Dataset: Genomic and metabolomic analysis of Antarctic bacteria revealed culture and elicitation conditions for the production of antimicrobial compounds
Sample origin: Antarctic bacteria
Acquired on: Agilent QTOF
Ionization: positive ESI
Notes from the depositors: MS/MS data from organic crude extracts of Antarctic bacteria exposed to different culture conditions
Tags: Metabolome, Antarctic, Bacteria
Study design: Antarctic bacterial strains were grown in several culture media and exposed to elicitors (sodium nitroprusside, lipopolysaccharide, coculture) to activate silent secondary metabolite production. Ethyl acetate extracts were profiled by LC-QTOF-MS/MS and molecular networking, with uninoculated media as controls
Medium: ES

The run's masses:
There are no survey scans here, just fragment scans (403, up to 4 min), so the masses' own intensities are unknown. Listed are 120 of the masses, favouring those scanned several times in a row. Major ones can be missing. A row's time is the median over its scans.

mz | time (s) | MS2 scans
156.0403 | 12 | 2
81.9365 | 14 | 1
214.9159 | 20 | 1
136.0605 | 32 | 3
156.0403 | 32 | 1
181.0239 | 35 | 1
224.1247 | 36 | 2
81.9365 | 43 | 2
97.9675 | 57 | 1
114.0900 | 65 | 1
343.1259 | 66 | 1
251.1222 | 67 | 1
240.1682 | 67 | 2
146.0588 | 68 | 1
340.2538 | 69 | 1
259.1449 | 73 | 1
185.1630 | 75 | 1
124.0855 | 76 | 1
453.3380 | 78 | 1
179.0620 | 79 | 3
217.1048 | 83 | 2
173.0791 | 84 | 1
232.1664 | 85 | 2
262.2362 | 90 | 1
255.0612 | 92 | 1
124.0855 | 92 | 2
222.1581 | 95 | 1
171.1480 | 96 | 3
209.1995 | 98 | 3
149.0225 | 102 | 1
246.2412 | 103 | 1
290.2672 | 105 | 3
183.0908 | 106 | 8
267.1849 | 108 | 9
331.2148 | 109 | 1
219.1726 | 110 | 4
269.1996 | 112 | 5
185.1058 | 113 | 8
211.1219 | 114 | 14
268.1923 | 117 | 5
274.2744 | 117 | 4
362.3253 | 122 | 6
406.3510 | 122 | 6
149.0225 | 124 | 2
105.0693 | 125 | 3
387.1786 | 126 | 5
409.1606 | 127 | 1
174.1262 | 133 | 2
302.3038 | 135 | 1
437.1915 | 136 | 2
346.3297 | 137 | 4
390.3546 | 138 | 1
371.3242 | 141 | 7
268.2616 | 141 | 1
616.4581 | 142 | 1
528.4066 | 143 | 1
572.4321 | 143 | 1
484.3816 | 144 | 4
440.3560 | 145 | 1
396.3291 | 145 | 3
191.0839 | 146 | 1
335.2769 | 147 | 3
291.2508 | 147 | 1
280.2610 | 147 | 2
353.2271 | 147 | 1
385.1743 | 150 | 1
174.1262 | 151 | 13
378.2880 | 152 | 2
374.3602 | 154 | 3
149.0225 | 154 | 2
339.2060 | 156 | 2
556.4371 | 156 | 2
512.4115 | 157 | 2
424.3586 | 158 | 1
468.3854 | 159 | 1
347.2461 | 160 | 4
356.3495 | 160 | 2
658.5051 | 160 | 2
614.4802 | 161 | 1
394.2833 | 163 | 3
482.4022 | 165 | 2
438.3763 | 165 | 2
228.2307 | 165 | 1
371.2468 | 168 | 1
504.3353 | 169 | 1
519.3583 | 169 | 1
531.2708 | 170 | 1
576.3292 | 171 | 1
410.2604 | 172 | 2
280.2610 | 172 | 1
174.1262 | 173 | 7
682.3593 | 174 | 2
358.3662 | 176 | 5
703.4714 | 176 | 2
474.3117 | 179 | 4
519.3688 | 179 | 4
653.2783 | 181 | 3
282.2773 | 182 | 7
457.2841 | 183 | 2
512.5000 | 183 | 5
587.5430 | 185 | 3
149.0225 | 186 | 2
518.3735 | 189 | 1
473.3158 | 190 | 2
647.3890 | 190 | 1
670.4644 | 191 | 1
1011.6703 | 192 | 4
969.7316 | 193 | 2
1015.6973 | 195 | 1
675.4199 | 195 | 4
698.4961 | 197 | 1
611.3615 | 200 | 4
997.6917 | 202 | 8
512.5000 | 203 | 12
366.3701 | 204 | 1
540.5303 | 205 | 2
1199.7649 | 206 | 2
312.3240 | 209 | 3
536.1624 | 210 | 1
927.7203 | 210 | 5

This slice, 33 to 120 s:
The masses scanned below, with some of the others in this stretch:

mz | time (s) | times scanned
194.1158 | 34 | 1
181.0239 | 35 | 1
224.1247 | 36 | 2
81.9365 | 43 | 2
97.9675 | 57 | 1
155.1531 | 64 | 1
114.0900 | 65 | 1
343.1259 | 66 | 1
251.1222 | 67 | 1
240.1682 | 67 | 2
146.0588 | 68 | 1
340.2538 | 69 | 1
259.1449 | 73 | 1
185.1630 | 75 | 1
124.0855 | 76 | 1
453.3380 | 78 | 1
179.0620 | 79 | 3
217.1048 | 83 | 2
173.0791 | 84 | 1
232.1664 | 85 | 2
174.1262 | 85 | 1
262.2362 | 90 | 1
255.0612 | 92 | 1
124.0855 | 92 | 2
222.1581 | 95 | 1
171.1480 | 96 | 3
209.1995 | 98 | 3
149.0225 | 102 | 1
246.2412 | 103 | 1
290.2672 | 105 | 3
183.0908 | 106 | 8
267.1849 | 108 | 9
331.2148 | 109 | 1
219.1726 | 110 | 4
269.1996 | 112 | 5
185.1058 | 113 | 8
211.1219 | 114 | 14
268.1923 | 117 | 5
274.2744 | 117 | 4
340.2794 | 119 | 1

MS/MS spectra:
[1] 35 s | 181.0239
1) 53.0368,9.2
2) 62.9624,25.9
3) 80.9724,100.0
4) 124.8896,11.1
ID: Likely inorganic or metal-containing ion. Estimated probability 0.80.

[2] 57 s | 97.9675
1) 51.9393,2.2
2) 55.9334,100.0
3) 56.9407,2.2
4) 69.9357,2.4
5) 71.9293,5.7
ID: Likely inorganic or metal-containing ion. Estimated probability 0.80.

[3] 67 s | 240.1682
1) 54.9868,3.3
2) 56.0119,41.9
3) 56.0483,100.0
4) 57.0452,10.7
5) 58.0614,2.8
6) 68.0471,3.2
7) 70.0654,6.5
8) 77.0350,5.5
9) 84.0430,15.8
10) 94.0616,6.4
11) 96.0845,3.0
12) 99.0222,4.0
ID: Ion formula probably C12H22N3O2+. This scan alone may not settle the call. Estimated probability 0.66.
Annotated peaks: 84.0430: C4H6NO+; 70.0654: C4H8N+; 57.0452: C2H5N2+; 56.0483: C3H6N+; 56.0119: C2H2NO+

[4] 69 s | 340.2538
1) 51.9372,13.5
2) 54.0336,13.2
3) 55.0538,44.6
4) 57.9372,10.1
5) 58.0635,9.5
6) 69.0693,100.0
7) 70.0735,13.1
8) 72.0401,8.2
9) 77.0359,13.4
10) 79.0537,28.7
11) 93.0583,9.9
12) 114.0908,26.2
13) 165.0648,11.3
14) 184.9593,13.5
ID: Small ions: 69.0693 C5H9+, 58.0635 C3H8N+, 55.0538 C4H7+, 54.0336 C3H4N+. No confident formula. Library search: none.

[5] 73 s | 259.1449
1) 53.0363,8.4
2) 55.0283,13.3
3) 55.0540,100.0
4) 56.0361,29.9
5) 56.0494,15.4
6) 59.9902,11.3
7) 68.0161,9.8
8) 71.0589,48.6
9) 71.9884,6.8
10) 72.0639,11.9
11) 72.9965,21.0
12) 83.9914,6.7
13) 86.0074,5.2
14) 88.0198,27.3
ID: Small ions: 71.0589 C3H7N2+, 56.0494 C3H6N+, 55.0540 C4H7+, 55.0283 C2H3N2+. Candidate ion formulas, none certain: C15H19N2O2+ 0.13; C12H23N2O2S+ 0.09. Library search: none.

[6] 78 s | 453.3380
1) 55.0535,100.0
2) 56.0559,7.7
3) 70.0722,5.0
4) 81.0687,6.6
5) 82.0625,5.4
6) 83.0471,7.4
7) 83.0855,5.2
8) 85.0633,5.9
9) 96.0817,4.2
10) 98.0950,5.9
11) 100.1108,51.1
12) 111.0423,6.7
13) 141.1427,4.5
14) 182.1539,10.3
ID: Small ions: 100.1108 C6H14N+, 98.0950 C6H12N+, 83.0855 C6H11+, 55.0535 C4H7+. No confident formula. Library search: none.

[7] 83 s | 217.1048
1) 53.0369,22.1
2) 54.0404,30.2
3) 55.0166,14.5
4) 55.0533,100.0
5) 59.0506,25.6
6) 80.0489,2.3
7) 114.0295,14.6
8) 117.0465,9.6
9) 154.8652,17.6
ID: Losses from the precursor: C6H10O5 to 55.0533. Small ions: 59.0506 C3H7O+, 55.0533 C4H7+, 55.0166 C3H3O+. No confident formula. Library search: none.

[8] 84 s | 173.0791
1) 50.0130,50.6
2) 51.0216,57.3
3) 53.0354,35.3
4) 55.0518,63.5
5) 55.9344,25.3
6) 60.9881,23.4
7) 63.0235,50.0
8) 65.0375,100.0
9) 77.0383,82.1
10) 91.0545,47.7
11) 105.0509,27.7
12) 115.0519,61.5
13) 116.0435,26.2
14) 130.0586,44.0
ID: Ion formula probably C8H13O4+. This scan alone may not settle the call. Much of the strong signal is not assigned to this ion.

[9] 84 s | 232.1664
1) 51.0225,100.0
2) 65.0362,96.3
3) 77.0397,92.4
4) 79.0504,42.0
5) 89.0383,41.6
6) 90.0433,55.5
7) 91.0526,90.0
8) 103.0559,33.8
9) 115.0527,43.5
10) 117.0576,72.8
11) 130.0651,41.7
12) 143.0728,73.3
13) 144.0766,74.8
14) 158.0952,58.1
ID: No confident formula. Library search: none.

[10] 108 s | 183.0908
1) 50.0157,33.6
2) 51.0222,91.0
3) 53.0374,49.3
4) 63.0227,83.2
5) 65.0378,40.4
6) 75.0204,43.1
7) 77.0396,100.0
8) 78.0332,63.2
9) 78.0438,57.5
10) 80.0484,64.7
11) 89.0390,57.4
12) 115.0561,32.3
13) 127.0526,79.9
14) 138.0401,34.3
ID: Ion C12H11N2+, likely [M+H]+ of C12H10N2; structure open. This scan alone may not settle the call. Estimated probability 0.92.
Structure candidates for C12H10N2 [M+H]+, most likely first: 5,10-dihydrophenazine, c1ccc2c(c1)Nc1ccccc1N2: 0.18; 9H-carbazol-3-amine, Nc1ccc2[nH]c3ccccc3c2c1: 0.03; none of these: 0.79
Annotated peaks: 127.0526: C10H7+ (loss of C2H4N2); 89.0390: C7H5+ (loss of C5H6N2); 80.0484: C5H6N+; 78.0332: C5H4N+; 77.0396: C6H5+; 65.0378: C5H5+; 63.0227: C5H3+; 53.0374: C4H5+; 51.0222: C4H3+

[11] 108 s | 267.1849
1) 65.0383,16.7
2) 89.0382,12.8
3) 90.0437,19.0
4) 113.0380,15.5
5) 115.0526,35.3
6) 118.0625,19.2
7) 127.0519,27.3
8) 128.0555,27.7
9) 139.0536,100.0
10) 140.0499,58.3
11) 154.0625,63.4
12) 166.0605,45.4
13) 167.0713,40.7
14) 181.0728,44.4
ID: Reads as calcium adduct ion (CaC14H29NO+). Estimated probability 0.55.

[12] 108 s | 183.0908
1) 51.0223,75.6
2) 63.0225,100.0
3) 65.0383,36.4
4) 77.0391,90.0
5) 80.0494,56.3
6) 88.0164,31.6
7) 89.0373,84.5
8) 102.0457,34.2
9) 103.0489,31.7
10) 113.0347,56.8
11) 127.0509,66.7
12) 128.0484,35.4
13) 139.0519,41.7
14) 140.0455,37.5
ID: Ion formula probably C12H11N2+. Estimated probability 0.60.
Annotated peaks: 128.0484: C9H6N+ (loss of C3H5N); 89.0373: C7H5+ (loss of C5H6N2); 80.0494: C5H6N+; 77.0391: C6H5+; 65.0383: C5H5+; 63.0225: C5H3+; 51.0223: C4H3+

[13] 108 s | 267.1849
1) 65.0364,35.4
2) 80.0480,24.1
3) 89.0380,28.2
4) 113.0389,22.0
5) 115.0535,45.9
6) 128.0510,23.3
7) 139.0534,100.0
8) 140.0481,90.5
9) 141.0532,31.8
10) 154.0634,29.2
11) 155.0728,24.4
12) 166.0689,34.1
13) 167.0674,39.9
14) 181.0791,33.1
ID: Reads as calcium adduct ion (CaC14H29NO+). Estimated probability 0.55.

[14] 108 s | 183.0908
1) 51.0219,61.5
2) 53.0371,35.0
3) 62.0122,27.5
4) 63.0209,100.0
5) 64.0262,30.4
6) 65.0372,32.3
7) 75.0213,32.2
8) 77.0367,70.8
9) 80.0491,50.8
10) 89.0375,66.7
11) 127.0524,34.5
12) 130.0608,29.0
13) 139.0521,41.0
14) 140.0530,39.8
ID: Composition C12H11N2+; not identified further. This scan alone may not settle the call. Much of the strong signal is not assigned to this ion.

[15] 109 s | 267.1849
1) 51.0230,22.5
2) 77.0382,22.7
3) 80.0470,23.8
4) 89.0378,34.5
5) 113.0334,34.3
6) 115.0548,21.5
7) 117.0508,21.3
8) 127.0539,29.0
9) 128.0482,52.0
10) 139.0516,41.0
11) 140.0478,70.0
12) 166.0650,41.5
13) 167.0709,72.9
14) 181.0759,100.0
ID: Reads as calcium adduct ion (CaC14H29NO+). Estimated probability 0.55.

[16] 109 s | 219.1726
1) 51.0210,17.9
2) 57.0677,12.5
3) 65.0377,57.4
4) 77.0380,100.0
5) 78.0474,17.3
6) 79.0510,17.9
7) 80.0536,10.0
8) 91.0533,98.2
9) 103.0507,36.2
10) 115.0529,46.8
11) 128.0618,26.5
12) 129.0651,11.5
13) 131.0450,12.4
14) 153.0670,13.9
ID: Ion C15H23O+, likely [M+H]+ of C15H22O; structure open. This scan alone may not settle the call. Estimated probability 0.87.
Annotated peaks: 115.0529: C9H7+; 91.0533: C7H7+; 77.0380: C6H5+; 65.0377: C5H5+

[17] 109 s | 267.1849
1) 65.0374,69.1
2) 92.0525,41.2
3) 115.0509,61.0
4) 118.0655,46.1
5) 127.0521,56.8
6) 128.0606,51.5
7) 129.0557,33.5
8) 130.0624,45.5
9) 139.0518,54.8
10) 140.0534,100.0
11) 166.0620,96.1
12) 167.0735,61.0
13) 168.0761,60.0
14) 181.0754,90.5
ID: Reads as calcium adduct ion (CaC14H29NO+). Estimated probability 0.55.

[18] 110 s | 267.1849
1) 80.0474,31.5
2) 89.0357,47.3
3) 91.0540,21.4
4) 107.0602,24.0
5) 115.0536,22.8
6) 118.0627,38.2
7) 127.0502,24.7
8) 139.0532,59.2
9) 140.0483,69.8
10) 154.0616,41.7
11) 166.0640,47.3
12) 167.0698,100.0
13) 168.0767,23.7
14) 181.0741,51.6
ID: Composition C18H23N2+; not identified further. This scan alone may not settle the call. Estimated probability 0.97.
Annotated peaks: 181.0741: C12H9N2+ (loss of C6H14); 166.0640: C12H8N+; 140.0483: C10H6N+; 139.0532: C11H7+; 115.0536: C9H7+; 107.0602: C6H7N2+; 91.0540: C7H7+

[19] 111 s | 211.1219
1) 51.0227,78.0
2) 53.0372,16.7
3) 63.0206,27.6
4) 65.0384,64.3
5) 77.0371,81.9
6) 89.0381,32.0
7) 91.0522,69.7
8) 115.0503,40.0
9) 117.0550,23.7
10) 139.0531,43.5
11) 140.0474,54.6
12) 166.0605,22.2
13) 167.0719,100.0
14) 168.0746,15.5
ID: Ion C14H15N2+, likely [M+H]+ of C14H14N2; structure open. Estimated probability 0.87.
Structure candidates for C14H14N2 [M+H]+, most likely first: N,N-diphenylaziridin-1-amine, c1ccc(N(c2ccccc2)N2CC2)cc1: 0.07; 2-ethenyl-1,1-diphenylhydrazine, C=CNN(c1ccccc1)c1ccccc1: 0.05; none of these: 0.88
Annotated peaks: 140.0474: C10H6N+ (loss of C4H9N); 139.0531: C11H7+ (loss of C3H8N2); 89.0381: C7H5+; 77.0371: C6H5+; 65.0384: C5H5+; 53.0372: C4H5+; 51.0227: C4H3+

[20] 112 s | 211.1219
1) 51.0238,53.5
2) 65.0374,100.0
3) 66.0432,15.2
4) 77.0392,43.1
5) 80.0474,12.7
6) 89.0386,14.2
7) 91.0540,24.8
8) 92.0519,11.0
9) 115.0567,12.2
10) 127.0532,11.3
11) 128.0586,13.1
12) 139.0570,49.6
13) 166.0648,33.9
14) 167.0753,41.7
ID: Ion C14H15N2+, likely [M+H]+ of C14H14N2; structure open. Estimated probability 0.88.
Structure candidates for C14H14N2 [M+H]+, most likely first: N,N-diphenylaziridin-1-amine, c1ccc(N(c2ccccc2)N2CC2)cc1: 0.07; 2-ethenyl-1,1-diphenylhydrazine, C=CNN(c1ccccc1)c1ccccc1: 0.05; none of these: 0.88
Annotated peaks: 166.0648: C12H8N+ (loss of C2H7N); 127.0532: C10H7+ (loss of C4H8N2); 91.0540: C7H7+; 89.0386: C7H5+; 77.0392: C6H5+; 65.0374: C5H5+; 51.0238: C4H3+

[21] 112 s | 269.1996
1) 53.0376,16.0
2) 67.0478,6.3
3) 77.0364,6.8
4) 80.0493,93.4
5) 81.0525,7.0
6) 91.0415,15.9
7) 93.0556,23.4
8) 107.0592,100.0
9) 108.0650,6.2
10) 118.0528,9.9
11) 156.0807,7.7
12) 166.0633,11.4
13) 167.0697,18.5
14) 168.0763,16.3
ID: [M+H]+ of C18H24N2, probably 6PPD, CC(C)CC(C)Nc1ccc(Nc2ccccc2)cc1. Estimated probability 0.88. Class: Organonitrogen compounds.
Structure candidates for C18H24N2 [M+H]+, most likely first: 6PPD, CC(C)CC(C)Nc1ccc(Nc2ccccc2)cc1: 0.88; 4-N-hexan-2-yl-1-N-phenylbenzene-1,4-diamine, CCCCC(C)Nc1ccc(Nc2ccccc2)cc1: 0.04; none of these: 0.08
Annotated peaks: 156.0807: C11H10N+; 107.0592: C6H7N2+; 80.0493: C5H6N+; 53.0376: C4H5+

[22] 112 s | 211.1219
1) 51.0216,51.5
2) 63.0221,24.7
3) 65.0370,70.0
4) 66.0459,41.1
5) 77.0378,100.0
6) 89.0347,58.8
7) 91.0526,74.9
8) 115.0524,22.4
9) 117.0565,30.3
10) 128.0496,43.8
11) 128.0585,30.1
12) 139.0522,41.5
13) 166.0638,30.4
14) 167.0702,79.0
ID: Ion C14H15N2+, likely [M+H]+ of C14H14N2; structure open. Estimated probability 0.88.
Structure candidates for C14H14N2 [M+H]+, most likely first: N,N-diphenylaziridin-1-amine, c1ccc(N(c2ccccc2)N2CC2)cc1: 0.07; 2-ethenyl-1,1-diphenylhydrazine, C=CNN(c1ccccc1)c1ccccc1: 0.05; none of these: 0.88
Annotated peaks: 166.0638: C12H8N+ (loss of C2H7N); 139.0522: C11H7+ (loss of C3H8N2); 128.0496: C9H6N+ (loss of C5H9N); 115.0524: C9H7+ (loss of C5H8N2); 91.0526: C7H7+; 77.0378: C6H5+; 65.0370: C5H5+; 63.0221: C5H3+; 51.0216: C4H3+

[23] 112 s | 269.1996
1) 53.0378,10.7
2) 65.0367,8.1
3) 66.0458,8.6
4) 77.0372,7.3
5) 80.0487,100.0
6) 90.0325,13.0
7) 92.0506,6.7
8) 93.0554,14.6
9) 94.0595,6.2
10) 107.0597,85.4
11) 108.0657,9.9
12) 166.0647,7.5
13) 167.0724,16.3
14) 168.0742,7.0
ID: [M+H]+ of C18H24N2, probably 6PPD, CC(C)CC(C)Nc1ccc(Nc2ccccc2)cc1. Estimated probability 0.88. Class: Organonitrogen compounds.
Structure candidates for C18H24N2 [M+H]+, most likely first: 6PPD, CC(C)CC(C)Nc1ccc(Nc2ccccc2)cc1: 0.88; 4-N-hexan-2-yl-1-N-phenylbenzene-1,4-diamine, CCCCC(C)Nc1ccc(Nc2ccccc2)cc1: 0.04; none of these: 0.08
Annotated peaks: 107.0597: C6H7N2+; 92.0506: C6H6N+; 90.0325: C6H4N+; 80.0487: C5H6N+; 77.0372: C6H5+ phenyl; 53.0378: C4H5+

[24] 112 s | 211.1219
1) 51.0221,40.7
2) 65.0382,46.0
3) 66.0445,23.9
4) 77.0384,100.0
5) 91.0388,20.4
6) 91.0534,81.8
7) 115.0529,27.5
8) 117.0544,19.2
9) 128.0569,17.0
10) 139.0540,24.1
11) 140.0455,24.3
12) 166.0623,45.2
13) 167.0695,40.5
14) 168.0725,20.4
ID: Ion C14H15N2+, likely [M+H]+ of C14H14N2; structure open. This scan alone may not settle the call. Estimated probability 0.81.
Annotated peaks: 139.0540: C11H7+ (loss of C3H8N2); 115.0529: C9H7+ (loss of C5H8N2); 91.0534: C7H7+; 77.0384: C6H5+; 65.0382: C5H5+; 51.0221: C4H3+

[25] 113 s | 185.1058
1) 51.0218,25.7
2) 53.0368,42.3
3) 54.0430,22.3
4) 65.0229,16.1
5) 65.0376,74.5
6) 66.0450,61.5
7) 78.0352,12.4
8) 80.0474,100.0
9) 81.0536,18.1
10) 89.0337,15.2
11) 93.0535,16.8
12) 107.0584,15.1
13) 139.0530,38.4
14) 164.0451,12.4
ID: Ion C12H13N2+, likely [M+H]+ of C12H12N2; structure open. This scan alone may not settle the call. Estimated probability 0.93.
Structure candidates for C12H12N2 [M+H]+, most likely first: N-Phenyl-1,4-benzenediamine, Nc1ccc(Nc2ccccc2)cc1: 0.19; 2-N-phenylbenzene-1,2-diamine, Nc1ccccc1Nc1ccccc1: 0.04; none of these: 0.77
Annotated peaks: 139.0530: C11H7+ (loss of CH6N2); 107.0584: C6H7N2+ (loss of C6H6); 65.0376: C5H5+; 53.0368: C4H5+; 51.0218: C4H3+

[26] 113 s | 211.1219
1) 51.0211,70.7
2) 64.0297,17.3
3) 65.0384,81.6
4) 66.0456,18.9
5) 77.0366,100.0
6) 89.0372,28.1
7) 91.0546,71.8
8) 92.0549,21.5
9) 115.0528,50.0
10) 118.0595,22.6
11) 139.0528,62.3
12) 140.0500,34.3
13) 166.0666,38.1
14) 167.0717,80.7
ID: Ion C14H15N2+, likely [M+H]+ of C14H14N2; structure open. Estimated probability 0.88.
Structure candidates for C14H14N2 [M+H]+, most likely first: N,N-diphenylaziridin-1-amine, c1ccc(N(c2ccccc2)N2CC2)cc1: 0.07; 2-ethenyl-1,1-diphenylhydrazine, C=CNN(c1ccccc1)c1ccccc1: 0.05; none of these: 0.88
Annotated peaks: 140.0500: C10H6N+ (loss of C4H9N); 139.0528: C11H7+ (loss of C3H8N2); 115.0528: C9H7+ (loss of C5H8N2); 91.0546: C7H7+; 89.0372: C7H5+; 65.0384: C5H5+

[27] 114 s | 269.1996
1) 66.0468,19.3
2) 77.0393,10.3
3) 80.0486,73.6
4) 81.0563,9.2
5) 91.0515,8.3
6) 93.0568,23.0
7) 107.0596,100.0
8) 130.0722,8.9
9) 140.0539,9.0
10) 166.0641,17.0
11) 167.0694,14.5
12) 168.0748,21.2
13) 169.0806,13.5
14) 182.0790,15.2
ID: [M+H]+ of C18H24N2, probably 6PPD, CC(C)CC(C)Nc1ccc(Nc2ccccc2)cc1. Estimated probability 0.87. Class: Organonitrogen compounds.
Structure candidates for C18H24N2 [M+H]+, most likely first: 6PPD, CC(C)CC(C)Nc1ccc(Nc2ccccc2)cc1: 0.87; 4-N-hexan-2-yl-1-N-phenylbenzene-1,4-diamine, CCCCC(C)Nc1ccc(Nc2ccccc2)cc1: 0.04; none of these: 0.09
Annotated peaks: 107.0596: C6H7N2+; 80.0486: C5H6N+; 77.0393: C6H5+ phenyl

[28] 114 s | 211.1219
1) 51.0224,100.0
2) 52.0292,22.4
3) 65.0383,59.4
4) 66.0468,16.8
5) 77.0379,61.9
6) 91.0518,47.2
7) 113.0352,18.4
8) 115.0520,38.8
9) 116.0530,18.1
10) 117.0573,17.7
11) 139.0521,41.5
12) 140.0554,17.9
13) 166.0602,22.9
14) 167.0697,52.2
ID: Composition C14H15N2+; not identified further. This scan alone may not settle the call. Much of the strong signal is not assigned to this ion.

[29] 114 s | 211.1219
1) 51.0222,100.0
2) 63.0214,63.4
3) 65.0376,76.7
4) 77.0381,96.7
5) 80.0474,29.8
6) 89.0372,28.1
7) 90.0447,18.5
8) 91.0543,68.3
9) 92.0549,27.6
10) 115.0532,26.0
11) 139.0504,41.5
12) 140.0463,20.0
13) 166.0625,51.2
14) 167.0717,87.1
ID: Ion C14H15N2+, likely [M+H]+ of C14H14N2; structure open. Estimated probability 0.86.
Structure candidates for C14H14N2 [M+H]+, most likely first: N,N-diphenylaziridin-1-amine, c1ccc(N(c2ccccc2)N2CC2)cc1: 0.07; 2-ethenyl-1,1-diphenylhydrazine, C=CNN(c1ccccc1)c1ccccc1: 0.05; none of these: 0.88
Annotated peaks: 115.0532: C9H7+ (loss of C5H8N2); 91.0543: C7H7+; 89.0372: C7H5+; 77.0381: C6H5+; 65.0376: C5H5+; 63.0214: C5H3+; 51.0222: C4H3+

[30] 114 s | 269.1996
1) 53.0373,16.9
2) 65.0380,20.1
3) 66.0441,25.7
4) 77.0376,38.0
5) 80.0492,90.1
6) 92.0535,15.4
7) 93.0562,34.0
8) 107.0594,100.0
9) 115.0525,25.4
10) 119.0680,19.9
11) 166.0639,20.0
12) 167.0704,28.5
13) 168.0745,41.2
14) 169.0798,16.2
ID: [M+H]+ of C18H24N2, probably 6PPD, CC(C)CC(C)Nc1ccc(Nc2ccccc2)cc1. Estimated probability 0.86.
Structure candidates for C18H24N2 [M+H]+, most likely first: 6PPD, CC(C)CC(C)Nc1ccc(Nc2ccccc2)cc1: 0.86; 4-N-hexan-2-yl-1-N-phenylbenzene-1,4-diamine, CCCCC(C)Nc1ccc(Nc2ccccc2)cc1: 0.04; none of these: 0.10
Annotated peaks: 115.0525: C9H7+; 107.0594: C6H7N2+; 80.0492: C5H6N+; 77.0376: C6H5+ phenyl; 65.0380: C5H5+; 53.0373: C4H5+

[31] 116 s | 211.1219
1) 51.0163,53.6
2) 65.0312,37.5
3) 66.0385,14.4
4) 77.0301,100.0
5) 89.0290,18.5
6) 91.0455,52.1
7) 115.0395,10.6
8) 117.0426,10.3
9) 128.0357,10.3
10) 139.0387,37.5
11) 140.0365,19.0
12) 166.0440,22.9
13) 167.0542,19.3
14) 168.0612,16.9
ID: Ion formula probably C14H15N2+. This scan alone may not settle the call. Much of the strong signal is not assigned to this ion.

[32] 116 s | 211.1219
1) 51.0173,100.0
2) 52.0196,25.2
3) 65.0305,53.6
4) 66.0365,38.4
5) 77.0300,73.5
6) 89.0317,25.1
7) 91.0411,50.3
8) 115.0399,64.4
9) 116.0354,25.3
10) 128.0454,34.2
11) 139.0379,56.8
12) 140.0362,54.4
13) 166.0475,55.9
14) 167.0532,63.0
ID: Ion formula probably C14H15N2+. This scan alone may not settle the call. Much of the strong signal is not assigned to this ion.

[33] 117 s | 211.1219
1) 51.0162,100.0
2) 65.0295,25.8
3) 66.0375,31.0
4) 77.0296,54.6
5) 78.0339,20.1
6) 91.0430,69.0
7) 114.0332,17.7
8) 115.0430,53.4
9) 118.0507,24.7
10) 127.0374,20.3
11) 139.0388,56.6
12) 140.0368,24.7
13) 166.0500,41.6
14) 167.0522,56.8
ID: Composition C14H15N2+; not identified further. This scan alone may not settle the call. Much of the strong signal is not assigned to this ion.

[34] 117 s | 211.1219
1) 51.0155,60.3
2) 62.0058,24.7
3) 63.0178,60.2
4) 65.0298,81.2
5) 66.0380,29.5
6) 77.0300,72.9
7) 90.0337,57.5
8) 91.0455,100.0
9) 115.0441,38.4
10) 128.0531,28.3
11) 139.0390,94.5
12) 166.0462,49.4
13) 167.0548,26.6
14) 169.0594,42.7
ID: Composition C14H15N2+; not identified further. This scan alone may not settle the call. Much of the strong signal is not assigned to this ion.

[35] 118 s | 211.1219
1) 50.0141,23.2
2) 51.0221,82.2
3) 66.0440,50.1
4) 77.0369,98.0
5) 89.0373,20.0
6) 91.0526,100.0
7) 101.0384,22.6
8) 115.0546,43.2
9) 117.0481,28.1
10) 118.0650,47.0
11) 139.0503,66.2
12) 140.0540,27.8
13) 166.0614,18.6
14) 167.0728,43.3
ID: Ion C14H15N2+, likely [M+H]+ of C14H14N2; structure open. Estimated probability 0.86.
Structure candidates for C14H14N2 [M+H]+, most likely first: N,N-diphenylaziridin-1-amine, c1ccc(N(c2ccccc2)N2CC2)cc1: 0.07; 2-ethenyl-1,1-diphenylhydrazine, C=CNN(c1ccccc1)c1ccccc1: 0.05; none of these: 0.88
Annotated peaks: 118.0650: C8H8N+ (loss of C6H7N); 115.0546: C9H7+ (loss of C5H8N2); 101.0384: C8H5+; 91.0526: C7H7+; 89.0373: C7H5+; 77.0369: C6H5+; 51.0221: C4H3+

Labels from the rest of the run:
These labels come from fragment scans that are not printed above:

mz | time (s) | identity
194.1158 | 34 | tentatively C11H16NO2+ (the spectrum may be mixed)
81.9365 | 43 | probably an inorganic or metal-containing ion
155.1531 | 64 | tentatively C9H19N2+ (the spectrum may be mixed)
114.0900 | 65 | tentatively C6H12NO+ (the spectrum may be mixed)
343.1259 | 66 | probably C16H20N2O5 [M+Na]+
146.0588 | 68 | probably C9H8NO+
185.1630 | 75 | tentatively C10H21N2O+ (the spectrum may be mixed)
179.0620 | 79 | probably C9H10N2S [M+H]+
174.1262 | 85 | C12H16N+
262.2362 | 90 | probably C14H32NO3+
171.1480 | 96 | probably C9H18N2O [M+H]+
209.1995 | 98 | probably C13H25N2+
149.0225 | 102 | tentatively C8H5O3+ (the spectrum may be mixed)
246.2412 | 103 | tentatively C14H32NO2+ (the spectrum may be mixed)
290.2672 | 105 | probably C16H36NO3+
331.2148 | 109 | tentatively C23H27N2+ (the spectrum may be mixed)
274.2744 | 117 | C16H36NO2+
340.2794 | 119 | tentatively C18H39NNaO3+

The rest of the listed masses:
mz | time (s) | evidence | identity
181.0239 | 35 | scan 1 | probably an inorganic or metal-containing ion
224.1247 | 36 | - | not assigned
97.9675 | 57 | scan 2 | probably an inorganic or metal-containing ion
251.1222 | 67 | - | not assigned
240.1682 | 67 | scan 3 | tentatively C12H22N3O2+
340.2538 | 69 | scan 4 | not assigned
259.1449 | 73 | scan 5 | not assigned
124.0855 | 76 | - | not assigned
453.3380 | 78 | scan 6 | not assigned
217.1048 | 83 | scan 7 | not assigned
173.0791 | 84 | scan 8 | tentatively C8H13O4+ (the spectrum may be mixed)
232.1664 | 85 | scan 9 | not assigned
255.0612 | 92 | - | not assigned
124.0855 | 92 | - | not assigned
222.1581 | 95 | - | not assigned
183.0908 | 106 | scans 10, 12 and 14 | probably C12H10N2 [M+H]+
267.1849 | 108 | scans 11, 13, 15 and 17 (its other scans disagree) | probably a calcium adduct ion
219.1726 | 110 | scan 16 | probably C15H22O [M+H]+
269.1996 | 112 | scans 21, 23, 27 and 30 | likely 6PPD, C18H24N2 [M+H]+, usually a lab contaminant
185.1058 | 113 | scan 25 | probably C12H12N2 [M+H]+
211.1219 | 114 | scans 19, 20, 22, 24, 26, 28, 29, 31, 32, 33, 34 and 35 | probably C14H14N2 [M+H]+
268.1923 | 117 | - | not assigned